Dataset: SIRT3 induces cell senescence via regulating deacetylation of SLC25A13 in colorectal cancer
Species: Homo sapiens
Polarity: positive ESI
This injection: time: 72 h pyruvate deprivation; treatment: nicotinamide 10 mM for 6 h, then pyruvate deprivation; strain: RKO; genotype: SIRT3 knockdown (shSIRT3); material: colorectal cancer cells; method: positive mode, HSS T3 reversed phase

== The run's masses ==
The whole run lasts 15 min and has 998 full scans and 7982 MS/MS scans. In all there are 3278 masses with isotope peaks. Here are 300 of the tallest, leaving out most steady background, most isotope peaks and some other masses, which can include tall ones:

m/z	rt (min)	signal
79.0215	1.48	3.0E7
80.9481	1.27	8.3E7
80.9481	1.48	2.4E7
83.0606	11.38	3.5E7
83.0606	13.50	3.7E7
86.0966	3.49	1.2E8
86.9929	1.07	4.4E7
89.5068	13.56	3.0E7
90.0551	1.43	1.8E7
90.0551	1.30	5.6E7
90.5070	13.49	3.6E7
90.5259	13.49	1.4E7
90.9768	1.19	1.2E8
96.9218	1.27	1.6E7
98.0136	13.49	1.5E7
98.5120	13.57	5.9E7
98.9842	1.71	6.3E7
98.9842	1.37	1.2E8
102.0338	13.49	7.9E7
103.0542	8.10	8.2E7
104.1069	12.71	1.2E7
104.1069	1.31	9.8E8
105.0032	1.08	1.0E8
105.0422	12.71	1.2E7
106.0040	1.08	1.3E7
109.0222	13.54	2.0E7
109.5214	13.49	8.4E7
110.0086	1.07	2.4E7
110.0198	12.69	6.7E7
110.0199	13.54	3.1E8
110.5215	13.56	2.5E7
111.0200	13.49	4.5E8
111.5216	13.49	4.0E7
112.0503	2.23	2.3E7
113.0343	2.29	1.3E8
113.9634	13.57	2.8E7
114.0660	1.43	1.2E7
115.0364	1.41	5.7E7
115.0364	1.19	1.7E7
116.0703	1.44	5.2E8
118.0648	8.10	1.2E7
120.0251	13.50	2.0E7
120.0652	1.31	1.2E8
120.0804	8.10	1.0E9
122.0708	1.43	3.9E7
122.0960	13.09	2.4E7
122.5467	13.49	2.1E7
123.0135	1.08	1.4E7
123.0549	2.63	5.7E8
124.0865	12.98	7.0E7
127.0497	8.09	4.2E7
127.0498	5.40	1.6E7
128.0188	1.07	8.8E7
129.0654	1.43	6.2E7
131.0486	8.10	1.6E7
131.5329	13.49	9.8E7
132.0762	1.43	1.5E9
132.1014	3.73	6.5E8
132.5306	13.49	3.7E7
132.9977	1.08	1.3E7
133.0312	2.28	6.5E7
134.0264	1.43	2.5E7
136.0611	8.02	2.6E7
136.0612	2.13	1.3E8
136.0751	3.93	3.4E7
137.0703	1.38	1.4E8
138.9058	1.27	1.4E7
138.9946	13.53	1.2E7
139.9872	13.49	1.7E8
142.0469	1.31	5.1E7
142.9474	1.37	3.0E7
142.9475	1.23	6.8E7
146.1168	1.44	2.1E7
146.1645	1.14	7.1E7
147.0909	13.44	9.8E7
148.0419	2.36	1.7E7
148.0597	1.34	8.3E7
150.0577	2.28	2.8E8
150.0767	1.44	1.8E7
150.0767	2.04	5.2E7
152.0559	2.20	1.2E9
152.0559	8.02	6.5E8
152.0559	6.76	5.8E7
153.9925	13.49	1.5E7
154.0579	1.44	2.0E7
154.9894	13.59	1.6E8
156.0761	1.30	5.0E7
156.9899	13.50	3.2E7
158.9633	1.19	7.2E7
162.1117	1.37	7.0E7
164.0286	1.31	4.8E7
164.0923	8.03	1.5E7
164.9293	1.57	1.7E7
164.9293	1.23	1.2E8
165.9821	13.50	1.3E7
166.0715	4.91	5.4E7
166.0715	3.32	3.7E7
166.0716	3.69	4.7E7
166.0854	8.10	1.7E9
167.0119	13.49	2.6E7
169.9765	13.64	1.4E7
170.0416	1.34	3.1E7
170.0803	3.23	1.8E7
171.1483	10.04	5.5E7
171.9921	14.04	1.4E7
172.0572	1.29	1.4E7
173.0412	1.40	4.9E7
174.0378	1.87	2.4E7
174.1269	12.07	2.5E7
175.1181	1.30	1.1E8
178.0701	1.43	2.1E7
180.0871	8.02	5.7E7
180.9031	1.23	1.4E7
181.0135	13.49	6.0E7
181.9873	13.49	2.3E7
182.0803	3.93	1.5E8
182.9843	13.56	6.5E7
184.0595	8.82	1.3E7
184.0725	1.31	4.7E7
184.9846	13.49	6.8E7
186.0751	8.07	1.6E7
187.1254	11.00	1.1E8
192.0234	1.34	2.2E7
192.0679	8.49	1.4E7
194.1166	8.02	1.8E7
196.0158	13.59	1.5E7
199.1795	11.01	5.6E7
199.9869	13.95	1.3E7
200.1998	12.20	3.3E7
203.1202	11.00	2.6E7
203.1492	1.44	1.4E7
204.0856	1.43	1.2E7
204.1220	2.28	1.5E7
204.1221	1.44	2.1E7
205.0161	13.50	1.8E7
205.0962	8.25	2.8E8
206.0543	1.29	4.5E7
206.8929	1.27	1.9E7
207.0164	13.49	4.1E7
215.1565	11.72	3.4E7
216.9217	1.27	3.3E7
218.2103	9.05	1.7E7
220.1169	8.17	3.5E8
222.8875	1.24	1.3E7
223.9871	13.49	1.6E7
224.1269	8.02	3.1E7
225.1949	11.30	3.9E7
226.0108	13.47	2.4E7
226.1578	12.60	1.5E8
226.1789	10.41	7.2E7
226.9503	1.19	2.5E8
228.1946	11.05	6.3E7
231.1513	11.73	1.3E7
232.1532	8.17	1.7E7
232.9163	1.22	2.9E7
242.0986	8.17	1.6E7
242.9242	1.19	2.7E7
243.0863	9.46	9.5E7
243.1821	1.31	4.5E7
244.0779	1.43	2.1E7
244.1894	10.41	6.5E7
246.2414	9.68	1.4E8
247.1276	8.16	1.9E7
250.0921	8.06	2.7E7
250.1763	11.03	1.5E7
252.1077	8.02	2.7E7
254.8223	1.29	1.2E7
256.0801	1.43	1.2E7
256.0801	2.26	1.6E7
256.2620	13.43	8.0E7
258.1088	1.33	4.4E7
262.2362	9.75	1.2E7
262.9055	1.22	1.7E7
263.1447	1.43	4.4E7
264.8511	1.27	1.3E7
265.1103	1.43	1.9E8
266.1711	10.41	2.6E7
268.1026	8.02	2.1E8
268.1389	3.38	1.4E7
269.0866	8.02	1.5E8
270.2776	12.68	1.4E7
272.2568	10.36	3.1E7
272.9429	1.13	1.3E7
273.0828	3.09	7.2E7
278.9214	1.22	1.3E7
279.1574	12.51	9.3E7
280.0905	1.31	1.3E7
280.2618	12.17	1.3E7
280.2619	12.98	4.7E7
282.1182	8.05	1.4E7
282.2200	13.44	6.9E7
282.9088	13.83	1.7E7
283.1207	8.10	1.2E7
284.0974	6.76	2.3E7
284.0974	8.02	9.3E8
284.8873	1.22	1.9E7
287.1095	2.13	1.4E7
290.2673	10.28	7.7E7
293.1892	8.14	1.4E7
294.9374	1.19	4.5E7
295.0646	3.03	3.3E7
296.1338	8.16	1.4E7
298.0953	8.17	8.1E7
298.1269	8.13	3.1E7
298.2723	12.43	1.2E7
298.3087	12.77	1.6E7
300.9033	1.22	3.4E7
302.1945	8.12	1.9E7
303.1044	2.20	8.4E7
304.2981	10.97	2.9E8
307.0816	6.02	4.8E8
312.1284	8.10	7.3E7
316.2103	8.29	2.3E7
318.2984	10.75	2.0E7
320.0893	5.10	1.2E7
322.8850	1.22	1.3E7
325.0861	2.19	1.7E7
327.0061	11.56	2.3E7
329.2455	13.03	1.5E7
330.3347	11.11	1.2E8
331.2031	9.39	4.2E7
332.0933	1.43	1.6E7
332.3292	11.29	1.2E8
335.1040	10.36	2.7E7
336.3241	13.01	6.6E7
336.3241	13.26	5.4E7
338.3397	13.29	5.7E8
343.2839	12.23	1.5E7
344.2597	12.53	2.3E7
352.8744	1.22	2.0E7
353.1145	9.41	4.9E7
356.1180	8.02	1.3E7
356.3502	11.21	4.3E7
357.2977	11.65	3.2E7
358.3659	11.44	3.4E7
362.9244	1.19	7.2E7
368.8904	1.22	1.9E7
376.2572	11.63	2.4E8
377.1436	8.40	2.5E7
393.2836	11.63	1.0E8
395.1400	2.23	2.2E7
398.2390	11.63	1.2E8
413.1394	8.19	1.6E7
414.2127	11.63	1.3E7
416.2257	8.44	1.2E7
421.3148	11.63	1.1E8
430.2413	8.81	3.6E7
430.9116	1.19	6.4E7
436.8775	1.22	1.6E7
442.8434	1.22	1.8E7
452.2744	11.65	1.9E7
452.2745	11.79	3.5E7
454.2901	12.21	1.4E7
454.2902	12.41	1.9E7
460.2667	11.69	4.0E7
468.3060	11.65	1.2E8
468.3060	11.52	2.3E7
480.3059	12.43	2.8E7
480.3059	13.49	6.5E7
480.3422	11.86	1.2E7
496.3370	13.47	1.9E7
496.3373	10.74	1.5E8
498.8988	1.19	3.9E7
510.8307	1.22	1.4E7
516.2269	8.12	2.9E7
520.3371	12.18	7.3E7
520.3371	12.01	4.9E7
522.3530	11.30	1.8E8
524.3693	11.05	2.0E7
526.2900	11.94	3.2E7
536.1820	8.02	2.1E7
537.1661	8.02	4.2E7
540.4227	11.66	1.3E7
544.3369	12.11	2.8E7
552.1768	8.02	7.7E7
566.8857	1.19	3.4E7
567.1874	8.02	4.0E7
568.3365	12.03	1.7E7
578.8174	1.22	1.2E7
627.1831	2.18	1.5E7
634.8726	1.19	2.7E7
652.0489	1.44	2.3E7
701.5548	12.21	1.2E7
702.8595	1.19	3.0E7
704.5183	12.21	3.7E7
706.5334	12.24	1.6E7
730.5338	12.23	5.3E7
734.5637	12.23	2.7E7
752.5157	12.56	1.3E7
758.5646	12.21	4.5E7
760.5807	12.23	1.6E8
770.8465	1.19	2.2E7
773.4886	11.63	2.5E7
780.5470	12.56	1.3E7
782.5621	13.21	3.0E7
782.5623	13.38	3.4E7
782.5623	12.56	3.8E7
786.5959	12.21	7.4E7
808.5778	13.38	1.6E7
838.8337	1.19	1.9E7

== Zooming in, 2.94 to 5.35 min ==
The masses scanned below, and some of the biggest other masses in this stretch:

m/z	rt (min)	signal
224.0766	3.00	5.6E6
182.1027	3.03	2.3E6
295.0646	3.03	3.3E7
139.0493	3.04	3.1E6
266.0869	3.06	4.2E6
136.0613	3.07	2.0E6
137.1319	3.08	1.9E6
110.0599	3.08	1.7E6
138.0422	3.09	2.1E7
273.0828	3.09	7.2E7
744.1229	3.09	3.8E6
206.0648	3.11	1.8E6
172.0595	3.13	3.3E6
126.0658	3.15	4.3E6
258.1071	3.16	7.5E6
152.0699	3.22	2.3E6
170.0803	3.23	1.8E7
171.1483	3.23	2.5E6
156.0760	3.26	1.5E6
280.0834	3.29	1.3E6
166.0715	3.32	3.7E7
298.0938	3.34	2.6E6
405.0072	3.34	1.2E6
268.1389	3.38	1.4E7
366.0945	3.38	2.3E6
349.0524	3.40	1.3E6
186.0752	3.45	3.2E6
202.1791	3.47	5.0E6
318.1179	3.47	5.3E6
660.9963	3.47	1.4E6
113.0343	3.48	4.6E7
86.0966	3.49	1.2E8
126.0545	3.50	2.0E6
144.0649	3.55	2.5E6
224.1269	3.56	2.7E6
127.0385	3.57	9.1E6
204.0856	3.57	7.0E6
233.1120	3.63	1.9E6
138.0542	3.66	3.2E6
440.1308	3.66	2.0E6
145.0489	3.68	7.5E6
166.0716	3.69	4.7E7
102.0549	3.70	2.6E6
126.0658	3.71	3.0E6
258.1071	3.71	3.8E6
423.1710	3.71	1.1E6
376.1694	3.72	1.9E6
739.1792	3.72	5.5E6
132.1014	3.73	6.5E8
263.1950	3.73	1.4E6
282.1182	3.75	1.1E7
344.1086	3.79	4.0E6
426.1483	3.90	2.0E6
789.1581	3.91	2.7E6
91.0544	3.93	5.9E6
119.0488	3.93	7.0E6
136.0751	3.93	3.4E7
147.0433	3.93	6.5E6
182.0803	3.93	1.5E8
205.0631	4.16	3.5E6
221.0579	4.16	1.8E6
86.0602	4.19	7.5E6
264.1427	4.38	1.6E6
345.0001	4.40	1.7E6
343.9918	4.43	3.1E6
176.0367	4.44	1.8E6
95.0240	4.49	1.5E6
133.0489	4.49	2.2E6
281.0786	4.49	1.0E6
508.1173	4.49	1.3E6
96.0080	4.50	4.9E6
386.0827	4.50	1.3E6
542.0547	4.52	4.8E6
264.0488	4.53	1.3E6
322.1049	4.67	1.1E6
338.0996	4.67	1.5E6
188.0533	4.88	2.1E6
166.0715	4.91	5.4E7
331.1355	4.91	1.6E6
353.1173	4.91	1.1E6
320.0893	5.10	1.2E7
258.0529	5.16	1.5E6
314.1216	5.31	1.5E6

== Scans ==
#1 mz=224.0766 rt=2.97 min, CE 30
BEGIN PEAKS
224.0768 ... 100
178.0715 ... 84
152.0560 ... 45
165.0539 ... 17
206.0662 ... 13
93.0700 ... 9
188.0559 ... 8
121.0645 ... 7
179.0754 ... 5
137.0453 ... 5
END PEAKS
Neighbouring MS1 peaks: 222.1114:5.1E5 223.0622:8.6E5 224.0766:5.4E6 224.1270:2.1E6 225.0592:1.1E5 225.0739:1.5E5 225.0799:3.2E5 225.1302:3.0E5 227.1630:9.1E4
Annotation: Ion formula probably C8H10N5O3+. Confidence 0.60.
Ranked candidates for C8H9N5O3 [M+H]+: 0.13 CC(O)C(=O)Nc1nc2nc[nH]c2c(=O)[nH]1 (in silico); 0.87 something else
Peak formulas, by exact mass: 137.0453 = C5H5N4O+ loss of C3H5NO2; 152.0560 = C5H6N5O+ loss of C3H4O2; 165.0539 = C7H7N3O2+•; 178.0715 = C7H8N5O+ loss of CH2O2; 188.0559 = C8H6N5O+ loss of 2 H2O; 206.0662 = C8H8N5O2+ loss of H2O; 224.0768 = C8H10N5O3+ (precursor)

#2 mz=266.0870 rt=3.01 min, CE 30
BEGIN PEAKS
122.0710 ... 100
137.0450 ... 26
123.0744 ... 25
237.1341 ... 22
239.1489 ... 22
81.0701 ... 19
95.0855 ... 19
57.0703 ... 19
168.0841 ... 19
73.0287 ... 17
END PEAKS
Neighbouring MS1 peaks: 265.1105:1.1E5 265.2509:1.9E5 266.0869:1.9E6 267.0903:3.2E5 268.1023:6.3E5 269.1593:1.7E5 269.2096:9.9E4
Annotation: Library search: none. Tentative formulas, best first: C10H12N5O4+, score 0.86. Top candidate: [M+H]+ of C10H11N5O4. Assuming C10H12N5O4+: peaks explained: 137.0450 C5H5N4O+, 122.0710 C6H8N3+, 95.0855 C7H11+, 81.0701 C6H9+, 73.0287 C3H5O2+, 57.0703 C4H9+. Mass differences fit C5H7NO3 to 137.0450.

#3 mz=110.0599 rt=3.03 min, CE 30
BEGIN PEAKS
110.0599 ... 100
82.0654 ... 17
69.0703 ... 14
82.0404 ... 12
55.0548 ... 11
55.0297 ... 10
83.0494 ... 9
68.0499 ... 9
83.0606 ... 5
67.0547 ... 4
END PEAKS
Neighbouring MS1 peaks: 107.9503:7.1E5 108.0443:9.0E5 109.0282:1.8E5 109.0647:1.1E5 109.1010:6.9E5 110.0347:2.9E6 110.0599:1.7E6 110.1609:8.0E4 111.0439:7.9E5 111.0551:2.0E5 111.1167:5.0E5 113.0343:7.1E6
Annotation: Ion C6H8NO+, likely [M+H]+ of C6H7NO; structure open. Confidence 0.71. The spectrum may be mixed.
Peak formulas, by exact mass: 55.0548 = C4H7+ loss of C2HNO; 67.0547 = C5H7+ loss of HNCO; 68.0499 = C4H6N+ loss of C2H2O; 82.0654 = C5H8N+ loss of CO; 83.0494 = C5H7O+ loss of HCN; 110.0599 = C6H8NO+ (precursor)

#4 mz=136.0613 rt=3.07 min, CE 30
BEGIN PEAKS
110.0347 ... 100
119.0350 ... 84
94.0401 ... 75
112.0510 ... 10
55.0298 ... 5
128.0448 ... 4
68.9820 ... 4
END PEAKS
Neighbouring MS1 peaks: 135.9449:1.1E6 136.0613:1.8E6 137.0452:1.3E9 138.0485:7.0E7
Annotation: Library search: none. No formula scored well. Mass differences fit NH3 to 119.0350. By mass alone: 119.0350 C5H3N4+, 94.0401 C4H4N3+. The spectrum may be mixed.

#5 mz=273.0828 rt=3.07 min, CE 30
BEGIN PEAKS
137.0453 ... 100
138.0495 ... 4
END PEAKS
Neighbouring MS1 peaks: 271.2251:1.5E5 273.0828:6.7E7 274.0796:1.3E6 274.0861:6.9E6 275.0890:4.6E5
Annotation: Ion formula probably C10H9N8O2+. A better scan would help confirm this. Confidence 0.80.
Peak formulas, by exact mass: 137.0453 = C5H5N4O+

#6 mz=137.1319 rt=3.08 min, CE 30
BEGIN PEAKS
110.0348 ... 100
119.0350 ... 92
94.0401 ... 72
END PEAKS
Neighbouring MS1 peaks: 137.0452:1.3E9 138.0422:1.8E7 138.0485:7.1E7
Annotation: Ion formula probably C10H17+. This spectrum alone may not be enough to confirm it. The spectrum may be mixed.

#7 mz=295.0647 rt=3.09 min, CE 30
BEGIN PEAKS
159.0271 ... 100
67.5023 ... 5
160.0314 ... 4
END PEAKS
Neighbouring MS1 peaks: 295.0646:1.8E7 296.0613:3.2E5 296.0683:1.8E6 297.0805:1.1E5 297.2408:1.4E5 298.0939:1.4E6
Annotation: Ion formula probably C10H8N8NaO2+. Confidence 0.76.
Peak formulas, by exact mass: 159.0271 = C5H4N4NaO+

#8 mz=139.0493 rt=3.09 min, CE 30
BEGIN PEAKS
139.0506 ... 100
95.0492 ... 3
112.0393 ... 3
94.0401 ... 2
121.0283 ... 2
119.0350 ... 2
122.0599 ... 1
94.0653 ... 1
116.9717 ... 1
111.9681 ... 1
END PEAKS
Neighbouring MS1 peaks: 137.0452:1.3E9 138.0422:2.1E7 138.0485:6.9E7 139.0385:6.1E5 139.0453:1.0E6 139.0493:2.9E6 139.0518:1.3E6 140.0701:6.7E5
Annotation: The ion is C6H7N2O2+. The spectrum may be mixed.

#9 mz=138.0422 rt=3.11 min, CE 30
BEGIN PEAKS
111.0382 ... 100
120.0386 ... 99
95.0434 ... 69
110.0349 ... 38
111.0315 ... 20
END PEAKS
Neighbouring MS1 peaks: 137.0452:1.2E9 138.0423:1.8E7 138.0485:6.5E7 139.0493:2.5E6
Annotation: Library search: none. No formula scored well. By mass alone: 110.0349 C4H4N3O+. The spectrum may be mixed.

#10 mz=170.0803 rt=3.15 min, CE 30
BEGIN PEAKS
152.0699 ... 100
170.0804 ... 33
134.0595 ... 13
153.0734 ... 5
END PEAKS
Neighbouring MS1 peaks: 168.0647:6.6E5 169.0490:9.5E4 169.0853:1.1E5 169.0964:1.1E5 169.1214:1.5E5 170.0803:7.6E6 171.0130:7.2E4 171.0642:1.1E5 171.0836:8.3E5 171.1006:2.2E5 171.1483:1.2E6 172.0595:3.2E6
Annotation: [M+H]+ of C8H11NO3: pyridoxine, Cc1ncc(CO)c(CO)c1O. Confidence 0.90. Likely class: Pyridines and derivatives.
Ranked candidates for C8H11NO3 [M+H]+: 0.90 pyridoxine, Cc1ncc(CO)c(CO)c1O; 0.10 something else
Peak formulas, by exact mass: 134.0595 = C8H8NO+ loss of 2 H2O; 152.0699 = C8H10NO2+ loss of H2O; 170.0804 = C8H12NO3+ (precursor)

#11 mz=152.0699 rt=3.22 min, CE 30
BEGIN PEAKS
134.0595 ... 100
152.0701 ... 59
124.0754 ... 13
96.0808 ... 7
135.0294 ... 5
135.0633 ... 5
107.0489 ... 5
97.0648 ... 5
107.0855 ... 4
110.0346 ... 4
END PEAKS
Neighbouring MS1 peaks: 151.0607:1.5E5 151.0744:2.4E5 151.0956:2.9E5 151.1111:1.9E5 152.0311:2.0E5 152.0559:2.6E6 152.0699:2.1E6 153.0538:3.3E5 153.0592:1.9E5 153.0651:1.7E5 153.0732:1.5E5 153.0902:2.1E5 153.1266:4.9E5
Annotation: Comes out with scan 10, and together they fit one molecule, C8H11NO3, as [M+H]+ there and [M+H-H2O]+ here. So this ion is probably C8H10NO2+.
Peak formulas, by exact mass: 96.0808 = C6H10N+ loss of C2O2; 97.0648 = C6H9O+ loss of C2HNO; 107.0489 = C7H7O+ loss of CH3NO; 124.0754 = C7H10NO+ loss of CO; 134.0595 = C8H8NO+ loss of H2O; 152.0701 = C8H10NO2+ (precursor)

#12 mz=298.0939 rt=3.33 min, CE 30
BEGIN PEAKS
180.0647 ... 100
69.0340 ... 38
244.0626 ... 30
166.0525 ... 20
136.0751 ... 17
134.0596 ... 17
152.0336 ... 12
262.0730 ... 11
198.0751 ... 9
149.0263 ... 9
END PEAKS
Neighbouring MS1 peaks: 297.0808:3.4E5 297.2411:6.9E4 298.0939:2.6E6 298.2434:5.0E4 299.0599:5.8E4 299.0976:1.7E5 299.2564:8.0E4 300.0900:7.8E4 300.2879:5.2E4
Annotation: Ion C10H20NO7S+, likely [M+H]+ of C10H19NO7S; structure open. Confidence 0.78.
Peak formulas, by exact mass: 69.0340 = C4H5O+; 134.0596 = C8H8NO+; 136.0751 = C8H10NO+; 149.0263 = C5H9O3S+; 152.0336 = C7H6NO3+; 166.0525 = C5H12NO3S+; 180.0647 = C9H10NO3+; 198.0751 = C9H12NO4+; 244.0626 = C10H14NO4S+ loss of 3 H2O; 262.0730 = C10H16NO5S+ loss of 2 H2O

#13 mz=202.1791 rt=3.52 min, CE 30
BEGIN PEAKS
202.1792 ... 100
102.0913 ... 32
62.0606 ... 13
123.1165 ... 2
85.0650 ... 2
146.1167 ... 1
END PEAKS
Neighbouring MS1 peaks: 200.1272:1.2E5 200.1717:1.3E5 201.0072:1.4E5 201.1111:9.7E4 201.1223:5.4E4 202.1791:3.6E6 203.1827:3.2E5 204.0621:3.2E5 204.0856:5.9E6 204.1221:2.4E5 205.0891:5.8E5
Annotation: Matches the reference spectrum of 4-Hydroxy-1-(2-hydroxyethyl)-2,2,6,6-tetramethylpiperidine. Formula C11H23NO2, ion [M+H]+, structure CC1(C)CC(O)CC(C)(C)N1CCO.
Peak formulas, by exact mass: 62.0606 = C2H8NO+; 85.0650 = C5H9O+; 102.0913 = C5H12NO+; 123.1165 = C9H15+; 146.1167 = C7H16NO2+ loss of C4H8; 202.1792 = C11H24NO2+ (precursor)

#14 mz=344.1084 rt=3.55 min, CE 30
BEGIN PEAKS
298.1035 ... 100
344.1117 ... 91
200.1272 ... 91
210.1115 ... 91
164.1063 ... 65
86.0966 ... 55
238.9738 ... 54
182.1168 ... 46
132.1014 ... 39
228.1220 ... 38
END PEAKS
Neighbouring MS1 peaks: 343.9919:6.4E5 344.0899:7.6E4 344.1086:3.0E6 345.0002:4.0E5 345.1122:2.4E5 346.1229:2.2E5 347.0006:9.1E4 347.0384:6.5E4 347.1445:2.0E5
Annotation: Ion C11H23NO9P+, likely [M+H]+ of C11H22NO9P; structure open. Confidence 0.91.
Ranked candidates for C11H22NO9P [M+H]+: 0.17 CC(C)CC(NCC(=O)C(O)C(O)COP(=O)(O)O)C(=O)O (in silico); 0.05 CC(C)CC(NC(=O)CC(O)C(O)COP(=O)(O)O)C(=O)O (in silico); 0.78 something else
Peak formulas, by exact mass: 86.0966 = C5H12N+; 132.1014 = C6H14NO2+; 164.1063 = C10H14NO+; 182.1168 = C10H16NO2+; 200.1272 = C10H18NO3+; 298.1035 = C10H21NO7P+ loss of CH2O2; 344.1117 = C11H23NO9P+ (precursor)

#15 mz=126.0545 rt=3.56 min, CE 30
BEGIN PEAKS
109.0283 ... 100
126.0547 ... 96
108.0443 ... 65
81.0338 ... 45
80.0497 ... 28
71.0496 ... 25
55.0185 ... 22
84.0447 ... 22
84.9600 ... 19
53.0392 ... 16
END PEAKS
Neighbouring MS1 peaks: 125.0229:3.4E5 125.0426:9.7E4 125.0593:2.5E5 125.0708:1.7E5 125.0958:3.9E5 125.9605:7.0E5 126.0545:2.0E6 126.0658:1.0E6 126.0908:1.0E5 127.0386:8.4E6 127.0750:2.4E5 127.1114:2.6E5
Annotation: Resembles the [M+H]+ spectrum of Thymine (Cc1cnc(O)nc1O, m/z 127.0502); the precursor differs by +CH -N. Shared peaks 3, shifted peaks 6. Likely C6H7NO2, observed as [M+H]+. The scaffold is a hypothesis.
Peak formulas, by exact mass: 53.0392 = C4H5+ loss of C2H3NO2; 80.0497 = C5H6N+ loss of CH2O2; 81.0338 = C5H5O+ loss of CH3NO; 84.0447 = C4H6NO+ loss of C2H2O; 108.0443 = C6H6NO+ loss of H2O; 109.0283 = C6H5O2+ loss of NH3; 126.0547 = C6H8NO2+ (precursor)

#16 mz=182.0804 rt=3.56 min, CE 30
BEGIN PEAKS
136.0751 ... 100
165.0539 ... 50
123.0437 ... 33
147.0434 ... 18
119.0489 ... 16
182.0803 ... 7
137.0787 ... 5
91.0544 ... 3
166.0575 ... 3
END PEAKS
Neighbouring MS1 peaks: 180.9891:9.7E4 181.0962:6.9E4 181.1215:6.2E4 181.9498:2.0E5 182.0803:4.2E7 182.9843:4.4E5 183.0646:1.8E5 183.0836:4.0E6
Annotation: C9H11NO3, seen as [M+H]+. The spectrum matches Tyrosine, NC(Cc1ccc(O)cc1)C(=O)O (MSI level 2).
Peak formulas, by exact mass: 91.0544 = C7H7+ loss of C2H5NO3; 119.0489 = C8H7O+ loss of CH5NO2; 123.0437 = C7H7O2+ loss of C2H5NO; 136.0751 = C8H10NO+ loss of CH2O2; 147.0434 = C9H7O2+ loss of H2O + NH3; 165.0539 = C9H9O3+ loss of NH3; 182.0803 = C9H12NO3+ (precursor)

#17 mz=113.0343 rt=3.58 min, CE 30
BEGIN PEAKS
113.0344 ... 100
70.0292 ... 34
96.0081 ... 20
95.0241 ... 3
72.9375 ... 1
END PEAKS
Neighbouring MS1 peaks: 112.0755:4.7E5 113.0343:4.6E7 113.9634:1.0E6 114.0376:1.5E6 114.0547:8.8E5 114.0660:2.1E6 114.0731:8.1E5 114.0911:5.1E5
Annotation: The ion is C4H5N2O2+. Confidence 1.00. Likely class: Diazines.
Peak formulas, by exact mass: 70.0292 = C3H4NO+ loss of HNCO; 95.0241 = C4H3N2O+ loss of H2O; 96.0081 = C4H2NO2+ loss of NH3; 113.0344 = C4H5N2O2+ (precursor)

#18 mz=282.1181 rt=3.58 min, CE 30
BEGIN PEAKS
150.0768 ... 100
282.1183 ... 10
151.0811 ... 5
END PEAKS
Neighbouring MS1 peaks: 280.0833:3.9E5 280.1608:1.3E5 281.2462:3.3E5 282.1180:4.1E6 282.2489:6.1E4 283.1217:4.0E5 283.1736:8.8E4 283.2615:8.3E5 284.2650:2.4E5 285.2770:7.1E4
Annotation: The ion is C11H16N5O4+. Confidence 0.97.
Peak formulas, by exact mass: 150.0768 = C6H8N5+; 282.1183 = C11H16N5O4+ (precursor)

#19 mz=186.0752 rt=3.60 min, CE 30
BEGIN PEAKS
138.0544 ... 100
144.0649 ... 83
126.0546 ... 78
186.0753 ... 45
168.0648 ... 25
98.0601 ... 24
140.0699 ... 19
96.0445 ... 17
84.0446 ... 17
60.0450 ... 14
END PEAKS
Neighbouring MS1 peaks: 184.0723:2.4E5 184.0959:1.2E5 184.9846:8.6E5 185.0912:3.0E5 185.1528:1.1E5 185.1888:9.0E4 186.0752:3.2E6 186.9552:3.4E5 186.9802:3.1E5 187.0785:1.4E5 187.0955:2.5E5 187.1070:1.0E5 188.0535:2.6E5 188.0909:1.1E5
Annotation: The ion is C8H12NO4+. Confidence 1.00.
Peak formulas, by exact mass: 60.0450 = C2H6NO+; 84.0446 = C4H6NO+; 96.0445 = C5H6NO+ loss of C3H6O3; 98.0601 = C5H8NO+ loss of C3H4O3; 126.0546 = C6H8NO2+ loss of C2H4O2; 138.0544 = C7H8NO2+ loss of CH4O2; 140.0699 = C7H10NO2+ loss of CH2O2; 144.0649 = C6H10NO3+ loss of C2H2O; 168.0648 = C8H10NO3+ loss of H2O; 186.0753 = C8H12NO4+ (precursor)

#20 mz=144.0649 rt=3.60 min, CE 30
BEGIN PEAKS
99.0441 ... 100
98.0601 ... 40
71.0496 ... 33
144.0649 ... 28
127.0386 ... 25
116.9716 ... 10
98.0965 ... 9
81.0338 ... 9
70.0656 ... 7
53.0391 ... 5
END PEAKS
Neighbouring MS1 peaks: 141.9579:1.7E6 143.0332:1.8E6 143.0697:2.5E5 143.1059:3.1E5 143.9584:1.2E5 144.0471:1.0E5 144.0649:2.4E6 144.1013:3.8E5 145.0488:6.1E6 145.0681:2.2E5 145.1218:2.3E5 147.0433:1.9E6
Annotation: The ion is C6H10NO3+. Possibly formed in the source. Confidence 1.00.
Peak formulas, by exact mass: 53.0391 = C4H5+ loss of C2H5NO3; 71.0496 = C4H7O+ loss of C2H3NO2; 81.0338 = C5H5O+ loss of CH5NO2; 99.0441 = C5H7O2+ loss of CH3NO; 127.0386 = C6H7O3+ loss of NH3; 144.0649 = C6H10NO3+ (precursor)

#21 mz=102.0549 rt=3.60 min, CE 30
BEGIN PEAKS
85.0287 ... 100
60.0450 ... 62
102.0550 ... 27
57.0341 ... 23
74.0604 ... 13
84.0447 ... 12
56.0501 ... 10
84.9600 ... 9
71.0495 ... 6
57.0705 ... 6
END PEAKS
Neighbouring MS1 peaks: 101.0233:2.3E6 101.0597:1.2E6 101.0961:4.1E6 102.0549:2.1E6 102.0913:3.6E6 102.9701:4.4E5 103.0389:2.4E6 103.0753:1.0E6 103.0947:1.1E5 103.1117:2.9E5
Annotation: The ion is C4H8NO2+. Confidence 0.99.
Peak formulas, by exact mass: 56.0501 = C3H6N+ loss of CH2O2; 57.0341 = C3H5O+ loss of CH3NO; 60.0450 = C2H6NO+ loss of C2H2O; 74.0604 = C3H8NO+ loss of CO; 84.0447 = C4H6NO+ loss of H2O; 85.0287 = C4H5O2+ loss of NH3; 102.0550 = C4H8NO2+ (precursor)

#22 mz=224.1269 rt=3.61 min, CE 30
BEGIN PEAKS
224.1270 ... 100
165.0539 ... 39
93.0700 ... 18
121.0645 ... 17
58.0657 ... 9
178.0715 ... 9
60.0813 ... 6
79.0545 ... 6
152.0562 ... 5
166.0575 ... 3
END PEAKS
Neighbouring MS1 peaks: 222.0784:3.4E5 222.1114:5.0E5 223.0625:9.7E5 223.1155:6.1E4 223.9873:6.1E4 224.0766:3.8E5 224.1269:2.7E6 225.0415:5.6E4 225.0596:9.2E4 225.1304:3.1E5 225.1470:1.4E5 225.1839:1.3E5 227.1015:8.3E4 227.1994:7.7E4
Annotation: The ion is C12H18NO3+. Confidence 1.00.
Peak formulas, by exact mass: 58.0657 = C3H8N+; 60.0813 = C3H10N+; 79.0545 = C6H7+; 93.0700 = C7H9+; 121.0645 = C8H9O+; 165.0539 = C9H9O3+ loss of C3H9N; 224.1270 = C12H18NO3+ (precursor)

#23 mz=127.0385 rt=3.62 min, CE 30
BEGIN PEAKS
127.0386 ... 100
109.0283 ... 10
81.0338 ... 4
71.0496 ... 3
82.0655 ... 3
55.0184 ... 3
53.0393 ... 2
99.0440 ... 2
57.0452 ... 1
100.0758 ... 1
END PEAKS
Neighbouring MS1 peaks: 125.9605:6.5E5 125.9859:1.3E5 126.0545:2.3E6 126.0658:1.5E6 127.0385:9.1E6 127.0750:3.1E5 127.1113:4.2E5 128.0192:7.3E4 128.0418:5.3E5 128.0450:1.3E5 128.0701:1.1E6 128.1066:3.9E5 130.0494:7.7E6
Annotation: The ion is C6H7O3+. Confidence 1.00.
Peak formulas, by exact mass: 53.0393 = C4H5+ loss of C2H2O3; 55.0184 = C3H3O+ loss of C3H4O2; 71.0496 = C4H7O+ loss of C2O2; 81.0338 = C5H5O+ loss of CH2O2; 99.0440 = C5H7O2+ loss of CO; 109.0283 = C6H5O2+ loss of H2O; 127.0386 = C6H7O3+ (precursor)

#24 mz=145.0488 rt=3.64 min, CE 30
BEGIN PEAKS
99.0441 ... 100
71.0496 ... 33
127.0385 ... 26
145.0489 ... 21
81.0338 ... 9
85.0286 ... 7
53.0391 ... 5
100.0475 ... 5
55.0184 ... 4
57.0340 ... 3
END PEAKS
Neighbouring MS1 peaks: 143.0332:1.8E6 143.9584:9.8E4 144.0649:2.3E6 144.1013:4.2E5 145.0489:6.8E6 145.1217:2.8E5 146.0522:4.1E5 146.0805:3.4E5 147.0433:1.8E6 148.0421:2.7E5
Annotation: The ion is C6H9O4+. Confidence 1.00.
Peak formulas, by exact mass: 53.0391 = C4H5+ loss of C2H4O4; 71.0496 = C4H7O+ loss of C2H2O3; 81.0338 = C5H5O+ loss of CH2O2 + H2O; 85.0286 = C4H5O2+ loss of C2H4O2; 99.0441 = C5H7O2+ loss of CH2O2; 127.0385 = C6H7O3+ loss of H2O; 145.0489 = C6H9O4+ (precursor)

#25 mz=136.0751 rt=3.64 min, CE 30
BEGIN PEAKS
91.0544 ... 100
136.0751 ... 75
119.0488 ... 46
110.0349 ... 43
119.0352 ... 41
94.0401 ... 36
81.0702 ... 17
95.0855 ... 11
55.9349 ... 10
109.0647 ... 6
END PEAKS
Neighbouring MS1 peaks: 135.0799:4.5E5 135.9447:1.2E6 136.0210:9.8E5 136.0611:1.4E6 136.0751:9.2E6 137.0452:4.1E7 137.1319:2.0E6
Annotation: Appears at about the same time as scan 16, which has this ion among its fragments, so it may be a piece broken off in the ion source. Going by this scan only: The ion is C8H10NO+. Possibly formed in the source. Confidence 1.00.
Peak formulas, by exact mass: 81.0702 = C6H9+ loss of C2HNO; 91.0544 = C7H7+ loss of CH3NO; 109.0647 = C7H9O+ loss of HCN; 119.0488 = C8H7O+ loss of NH3; 136.0751 = C8H10NO+ (precursor)

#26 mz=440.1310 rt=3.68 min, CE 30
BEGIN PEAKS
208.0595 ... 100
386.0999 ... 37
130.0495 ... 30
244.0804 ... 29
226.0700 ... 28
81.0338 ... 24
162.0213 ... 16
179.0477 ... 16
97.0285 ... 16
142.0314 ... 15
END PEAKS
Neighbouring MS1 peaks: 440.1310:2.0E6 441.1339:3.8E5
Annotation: Ion C15H26N3O10S+, likely [M+H]+ of C15H25N3O10S; structure open. Confidence 0.96. Likely class: Carboxylic acids and derivatives.
Ranked candidates for C15H25N3O10S [M+H]+: 0.05 O=C(O)CNC(=O)C(CS)NC(=O)CCC(NCC1(O)OCC(O)C1O)C(=O)O (in silico); 0.04 O=CC(NC(CCC(=O)NC(CS)C(=O)NCC(=O)O)C(=O)O)C(O)C(O)CO (in silico); 0.03 O=CC(O)C(O)C(O)CNC(CCC(=O)NC(CS)C(=O)NCC(=O)O)C(=O)O (in silico); 0.88 something else
Peak formulas, by exact mass: 81.0338 = C5H5O+; 97.0285 = C5H5O2+; 130.0495 = C5H8NO3+; 142.0314 = C6H8NOS+; 162.0213 = C5H8NO3S+; 179.0477 = C5H11N2O3S+; 208.0595 = C10H10NO4+; 226.0700 = C10H12NO5+; 244.0804 = C10H14NO6+; 386.0999 = C15H20N3O7S+ loss of 3 H2O

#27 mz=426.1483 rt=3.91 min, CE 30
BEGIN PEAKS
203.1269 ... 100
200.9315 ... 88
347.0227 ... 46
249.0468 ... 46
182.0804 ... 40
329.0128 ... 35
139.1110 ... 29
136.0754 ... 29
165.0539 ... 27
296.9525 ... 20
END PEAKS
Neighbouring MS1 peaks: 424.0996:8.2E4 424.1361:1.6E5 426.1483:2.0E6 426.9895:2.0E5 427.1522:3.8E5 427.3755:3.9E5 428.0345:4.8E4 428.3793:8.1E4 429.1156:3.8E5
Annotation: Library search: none. No formula scored well. By mass alone: 136.0754 C8H10NO+.

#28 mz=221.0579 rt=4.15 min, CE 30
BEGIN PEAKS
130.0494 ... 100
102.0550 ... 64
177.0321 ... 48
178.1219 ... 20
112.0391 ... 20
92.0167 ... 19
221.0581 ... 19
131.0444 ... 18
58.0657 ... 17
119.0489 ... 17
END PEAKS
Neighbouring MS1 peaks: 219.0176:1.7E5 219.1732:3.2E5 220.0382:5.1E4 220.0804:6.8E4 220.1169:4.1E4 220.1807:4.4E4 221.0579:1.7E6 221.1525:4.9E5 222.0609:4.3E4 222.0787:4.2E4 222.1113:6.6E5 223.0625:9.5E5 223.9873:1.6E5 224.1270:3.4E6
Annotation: Ion formula probably C7H13N2O4S+. Confidence 0.88.
Peak formulas, by exact mass: 58.0657 = C3H8N+; 92.0167 = C2H6NOS+; 102.0550 = C4H8NO2+; 112.0391 = C5H6NO2+; 130.0494 = C5H8NO3+ loss of C2H5NOS; 131.0444 = C4H7N2O3+ loss of C3H6OS; 177.0321 = C5H9N2O3S+ loss of C2H4O; 221.0581 = C7H13N2O4S+ (precursor)

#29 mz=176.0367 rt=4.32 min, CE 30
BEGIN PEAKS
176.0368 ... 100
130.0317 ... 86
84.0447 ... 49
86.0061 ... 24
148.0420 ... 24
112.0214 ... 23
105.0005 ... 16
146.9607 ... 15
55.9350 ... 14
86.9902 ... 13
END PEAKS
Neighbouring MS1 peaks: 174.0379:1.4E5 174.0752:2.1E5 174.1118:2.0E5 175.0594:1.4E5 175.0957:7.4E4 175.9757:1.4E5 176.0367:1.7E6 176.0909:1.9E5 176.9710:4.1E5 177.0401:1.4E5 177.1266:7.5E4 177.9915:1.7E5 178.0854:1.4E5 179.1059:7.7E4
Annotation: The ion is C6H10NO3S+. Confidence 1.00.
Peak formulas, by exact mass: 84.0447 = C4H6NO+ loss of C2H4O2S; 86.0061 = C3H4NS+ loss of C3H6O3; 86.9902 = C3H3OS+ loss of C3H7NO2; 105.0005 = C3H5O2S+ loss of C3H5NO; 112.0214 = C5H6NS+ loss of CH2O2 + H2O; 130.0317 = C5H8NOS+ loss of CH2O2; 148.0420 = C5H10NO2S+ loss of CO; 176.0368 = C6H10NO3S+ (precursor)

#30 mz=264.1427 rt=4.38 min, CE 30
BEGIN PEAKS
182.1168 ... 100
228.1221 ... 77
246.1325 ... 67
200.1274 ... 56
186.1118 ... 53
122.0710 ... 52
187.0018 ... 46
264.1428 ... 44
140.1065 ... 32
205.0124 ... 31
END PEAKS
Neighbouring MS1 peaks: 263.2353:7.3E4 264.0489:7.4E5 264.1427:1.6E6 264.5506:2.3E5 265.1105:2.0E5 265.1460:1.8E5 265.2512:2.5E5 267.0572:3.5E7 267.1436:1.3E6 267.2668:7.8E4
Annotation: Ion C11H22NO6+, likely [M+H]+ of C11H21NO6; structure open. Confidence 0.98.
Ranked candidates for C11H21NO6 [M+H]+: 0.25 CC(C)CC(NCC(=O)C(O)C(O)CO)C(=O)O; 0.05 CC(C)CC(N)C(=O)C(=O)C(O)C(O)C(O)CO; 0.03 CCC(C)C(NCC(=O)C(O)C(O)CO)C(=O)O; 0.03 CC(C)CC(NC(C=O)C(O)C(O)CO)C(=O)O (in silico); 0.64 something else
Peak formulas, by exact mass: 140.1065 = C8H14NO+; 182.1168 = C10H16NO2+; 186.1118 = C9H16NO3+ loss of C2H6O3; 200.1274 = C10H18NO3+ loss of CH2O2 + H2O; 228.1221 = C11H18NO4+ loss of 2 H2O; 246.1325 = C11H20NO5+ loss of H2O; 264.1428 = C11H22NO6+ (precursor)

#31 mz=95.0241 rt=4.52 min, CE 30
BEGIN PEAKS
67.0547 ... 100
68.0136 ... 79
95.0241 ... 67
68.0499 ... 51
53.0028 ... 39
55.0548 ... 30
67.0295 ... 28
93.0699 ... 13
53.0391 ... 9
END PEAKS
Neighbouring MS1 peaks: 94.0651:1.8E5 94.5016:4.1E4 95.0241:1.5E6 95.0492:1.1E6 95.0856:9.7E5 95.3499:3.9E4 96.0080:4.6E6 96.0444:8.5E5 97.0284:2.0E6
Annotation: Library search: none. No formula scored well. Mass differences fit HCN to 68.0136. By mass alone: 68.0136 C3H2NO+, 67.0295 C3H3N2+. The spectrum may be mixed.

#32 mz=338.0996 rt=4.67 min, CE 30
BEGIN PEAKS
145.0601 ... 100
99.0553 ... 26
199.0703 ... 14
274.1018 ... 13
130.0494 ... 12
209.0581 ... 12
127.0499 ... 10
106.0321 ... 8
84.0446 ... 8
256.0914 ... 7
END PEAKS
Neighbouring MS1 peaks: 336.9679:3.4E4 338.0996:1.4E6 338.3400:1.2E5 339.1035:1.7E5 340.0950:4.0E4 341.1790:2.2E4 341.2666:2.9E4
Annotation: Ion C11H20N3O7S+, likely [M+H]+ of C11H19N3O7S; structure open. Confidence 1.00.
Peak formulas, by exact mass: 84.0446 = C4H6NO+; 99.0553 = C4H7N2O+; 106.0321 = C3H8NOS+; 127.0499 = C5H7N2O2+; 130.0494 = C5H8NO3+; 145.0601 = C5H9N2O3+; 199.0703 = C8H11N2O4+; 209.0581 = C6H13N2O4S+

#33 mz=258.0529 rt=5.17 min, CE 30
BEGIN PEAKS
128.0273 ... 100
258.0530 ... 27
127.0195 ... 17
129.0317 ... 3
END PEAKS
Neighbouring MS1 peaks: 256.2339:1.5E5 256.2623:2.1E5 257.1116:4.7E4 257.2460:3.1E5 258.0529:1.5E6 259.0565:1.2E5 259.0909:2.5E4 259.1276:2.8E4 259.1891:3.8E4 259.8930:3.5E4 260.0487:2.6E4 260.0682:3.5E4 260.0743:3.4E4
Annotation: Ion formula probably C9H12N3O4S+. Confidence 0.68.
Peak formulas, by exact mass: 127.0195 = C4H5N3S+•; 128.0273 = C4H6N3S+; 258.0530 = C9H12N3O4S+ (precursor)

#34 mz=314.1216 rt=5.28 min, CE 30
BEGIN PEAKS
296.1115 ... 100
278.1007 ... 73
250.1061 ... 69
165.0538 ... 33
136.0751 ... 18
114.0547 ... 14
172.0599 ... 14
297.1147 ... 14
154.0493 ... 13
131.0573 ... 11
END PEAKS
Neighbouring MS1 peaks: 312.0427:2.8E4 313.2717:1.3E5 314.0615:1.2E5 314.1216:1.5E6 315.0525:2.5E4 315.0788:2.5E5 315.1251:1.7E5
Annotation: Ion C14H20NO7+, likely [M+H]+ of C14H19NO7; structure open. Confidence 0.98. Likely class: Carboxylic acids and derivatives.
Ranked candidates for C14H19NO7 [M+H]+: 0.13 O=C(O)C(Cc1ccc(O)cc1)NCC1(O)OCC(O)C1O (in silico); 0.06 O=C(O)C(Cc1ccc(O)cc1)NCC(=O)C(O)C(O)CO (in silico); 0.81 something else
Peak formulas, by exact mass: 114.0547 = C5H8NO2+; 136.0751 = C8H10NO+; 154.0493 = C7H8NO3+; 165.0538 = C9H9O3+; 172.0599 = C7H10NO4+; 250.1061 = C13H16NO4+ loss of CH2O2 + H2O; 296.1115 = C14H18NO6+ loss of H2O

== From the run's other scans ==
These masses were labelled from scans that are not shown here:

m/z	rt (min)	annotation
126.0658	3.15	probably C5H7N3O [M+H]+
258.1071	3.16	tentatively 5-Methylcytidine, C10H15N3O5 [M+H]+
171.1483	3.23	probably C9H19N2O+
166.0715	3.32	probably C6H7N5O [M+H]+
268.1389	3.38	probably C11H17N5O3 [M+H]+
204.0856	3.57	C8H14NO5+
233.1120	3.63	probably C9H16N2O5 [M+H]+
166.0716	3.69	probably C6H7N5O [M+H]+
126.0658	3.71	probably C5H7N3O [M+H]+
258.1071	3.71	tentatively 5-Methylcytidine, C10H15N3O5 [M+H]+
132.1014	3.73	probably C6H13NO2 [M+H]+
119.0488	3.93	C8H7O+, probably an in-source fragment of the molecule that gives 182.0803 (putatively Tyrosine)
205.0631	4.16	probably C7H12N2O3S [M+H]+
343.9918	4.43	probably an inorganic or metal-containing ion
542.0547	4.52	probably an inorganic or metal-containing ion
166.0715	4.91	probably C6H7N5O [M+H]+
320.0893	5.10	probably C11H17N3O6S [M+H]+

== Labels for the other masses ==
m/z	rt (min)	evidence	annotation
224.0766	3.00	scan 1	tentatively C8H10N5O3+
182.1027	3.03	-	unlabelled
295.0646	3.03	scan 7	tentatively C10H8N8NaO2+
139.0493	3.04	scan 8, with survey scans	probably an isotope peak of 137.0452, and not the ion that its scan alone suggests
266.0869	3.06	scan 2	unlabelled
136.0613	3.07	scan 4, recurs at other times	unlabelled (perhaps background, or a peak's tail)
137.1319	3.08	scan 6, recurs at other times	tentatively C10H17+ (the spectrum may be mixed) (perhaps background, or a peak's tail)
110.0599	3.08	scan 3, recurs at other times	probably C6H7NO [M+H]+ (the spectrum may be mixed) (perhaps background, or a peak's tail)
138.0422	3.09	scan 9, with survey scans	probably an isotope peak of 137.0452
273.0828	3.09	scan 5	tentatively C10H9N8O2+
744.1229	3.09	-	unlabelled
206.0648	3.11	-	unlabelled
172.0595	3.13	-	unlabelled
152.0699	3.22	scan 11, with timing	probably [M+H-H2O]+ of the molecule that gives 170.0803 (pyridoxine)
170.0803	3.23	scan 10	pyridoxine, C8H11NO3 [M+H]+
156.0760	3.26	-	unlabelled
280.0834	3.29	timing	probably [M+H-H2O]+ of the molecule that gives 298.0938 (C10H19NO7S)
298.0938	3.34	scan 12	probably C10H19NO7S [M+H]+
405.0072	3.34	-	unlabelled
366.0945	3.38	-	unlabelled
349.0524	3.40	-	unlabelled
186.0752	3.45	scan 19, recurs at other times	C8H12NO4+ (perhaps background, or a peak's tail)
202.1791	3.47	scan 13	putatively 4-Hydroxy-1-(2-hydroxyethyl)-2,2,6,6-tetramethylpiperidine, C11H23NO2 [M+H]+, usually a lab contaminant
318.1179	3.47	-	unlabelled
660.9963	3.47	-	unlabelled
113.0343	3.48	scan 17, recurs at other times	C4H5N2O2+ (perhaps background, or a peak's tail)
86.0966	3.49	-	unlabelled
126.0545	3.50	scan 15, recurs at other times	probably C6H7NO2 [M+H]+ (perhaps background, or a peak's tail)
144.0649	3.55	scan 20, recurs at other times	C6H10NO3+ (perhaps background, or a peak's tail)
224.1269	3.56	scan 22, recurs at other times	C12H18NO3+ (perhaps background, or a peak's tail)
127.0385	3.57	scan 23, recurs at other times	C6H7O3+ (perhaps background, or a peak's tail)
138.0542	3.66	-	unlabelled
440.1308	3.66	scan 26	probably C15H25N3O10S [M+H]+
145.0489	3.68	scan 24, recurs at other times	C6H9O4+ (perhaps background, or a peak's tail)
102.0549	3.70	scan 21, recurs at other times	C4H8NO2+ (perhaps background, or a peak's tail)
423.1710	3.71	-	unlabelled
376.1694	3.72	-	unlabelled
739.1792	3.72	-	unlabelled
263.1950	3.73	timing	probably [2M+H]+ of the molecule that gives 132.1014 (C6H13NO2)
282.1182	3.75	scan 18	C11H16N5O4+
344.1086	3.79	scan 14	probably C11H22NO9P [M+H]+
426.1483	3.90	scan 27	unlabelled
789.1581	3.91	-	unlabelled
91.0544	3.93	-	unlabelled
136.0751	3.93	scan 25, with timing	C8H10NO+, probably an in-source fragment of the molecule that gives 182.0803 (putatively Tyrosine)
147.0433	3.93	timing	probably an in-source fragment of the molecule that gives 182.0803 (putatively Tyrosine)
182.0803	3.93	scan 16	putatively Tyrosine, C9H11NO3 [M+H]+
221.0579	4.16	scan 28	tentatively C7H13N2O4S+
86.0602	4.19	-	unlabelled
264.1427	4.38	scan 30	probably C11H21NO6 [M+H]+
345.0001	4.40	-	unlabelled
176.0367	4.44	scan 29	C6H10NO3S+
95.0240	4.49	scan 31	unlabelled
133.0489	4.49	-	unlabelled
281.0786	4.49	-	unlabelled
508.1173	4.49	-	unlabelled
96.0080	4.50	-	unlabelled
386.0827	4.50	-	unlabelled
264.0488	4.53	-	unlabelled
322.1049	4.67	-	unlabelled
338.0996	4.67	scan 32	probably C11H19N3O7S [M+H]+
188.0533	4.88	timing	probably [M+Na]+ of the molecule that gives 166.0715 (C6H7N5O)
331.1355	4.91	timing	probably [2M+H]+ of the molecule that gives 166.0715 (C6H7N5O)
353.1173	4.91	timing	probably [2M+Na]+ of the molecule that gives 166.0715 (C6H7N5O)
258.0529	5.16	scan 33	tentatively C9H12N3O4S+
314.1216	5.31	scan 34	probably C14H19NO7 [M+H]+

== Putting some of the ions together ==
- At 3.23 min, 2 masses probably come from one molecule, pyridoxine (C8H11NO3): 170.0803 [M+H]+ and 152.0699 [M+H-H2O]+.
- At 3.34 min, 2 masses probably come from one molecule, C10H19NO7S: 298.0938 [M+H]+ and 280.0834 [M+H-H2O]+.
- At 3.73 min, 2 masses probably come from one molecule, C6H13NO2: 132.1014 [M+H]+ and 263.1950 [2M+H]+.
- At 3.93 min, 4 masses probably come from one molecule, putatively Tyrosine (C9H11NO3): 182.0803 [M+H]+, 119.0488 fragment, 136.0751 fragment and 147.0433 fragment.
- At 4.91 min, 4 masses probably come from one molecule, C6H7N5O: 166.0715 [M+H]+, 188.0533 [M+Na]+, 331.1355 [2M+H]+ and 353.1173 [2M+Na]+.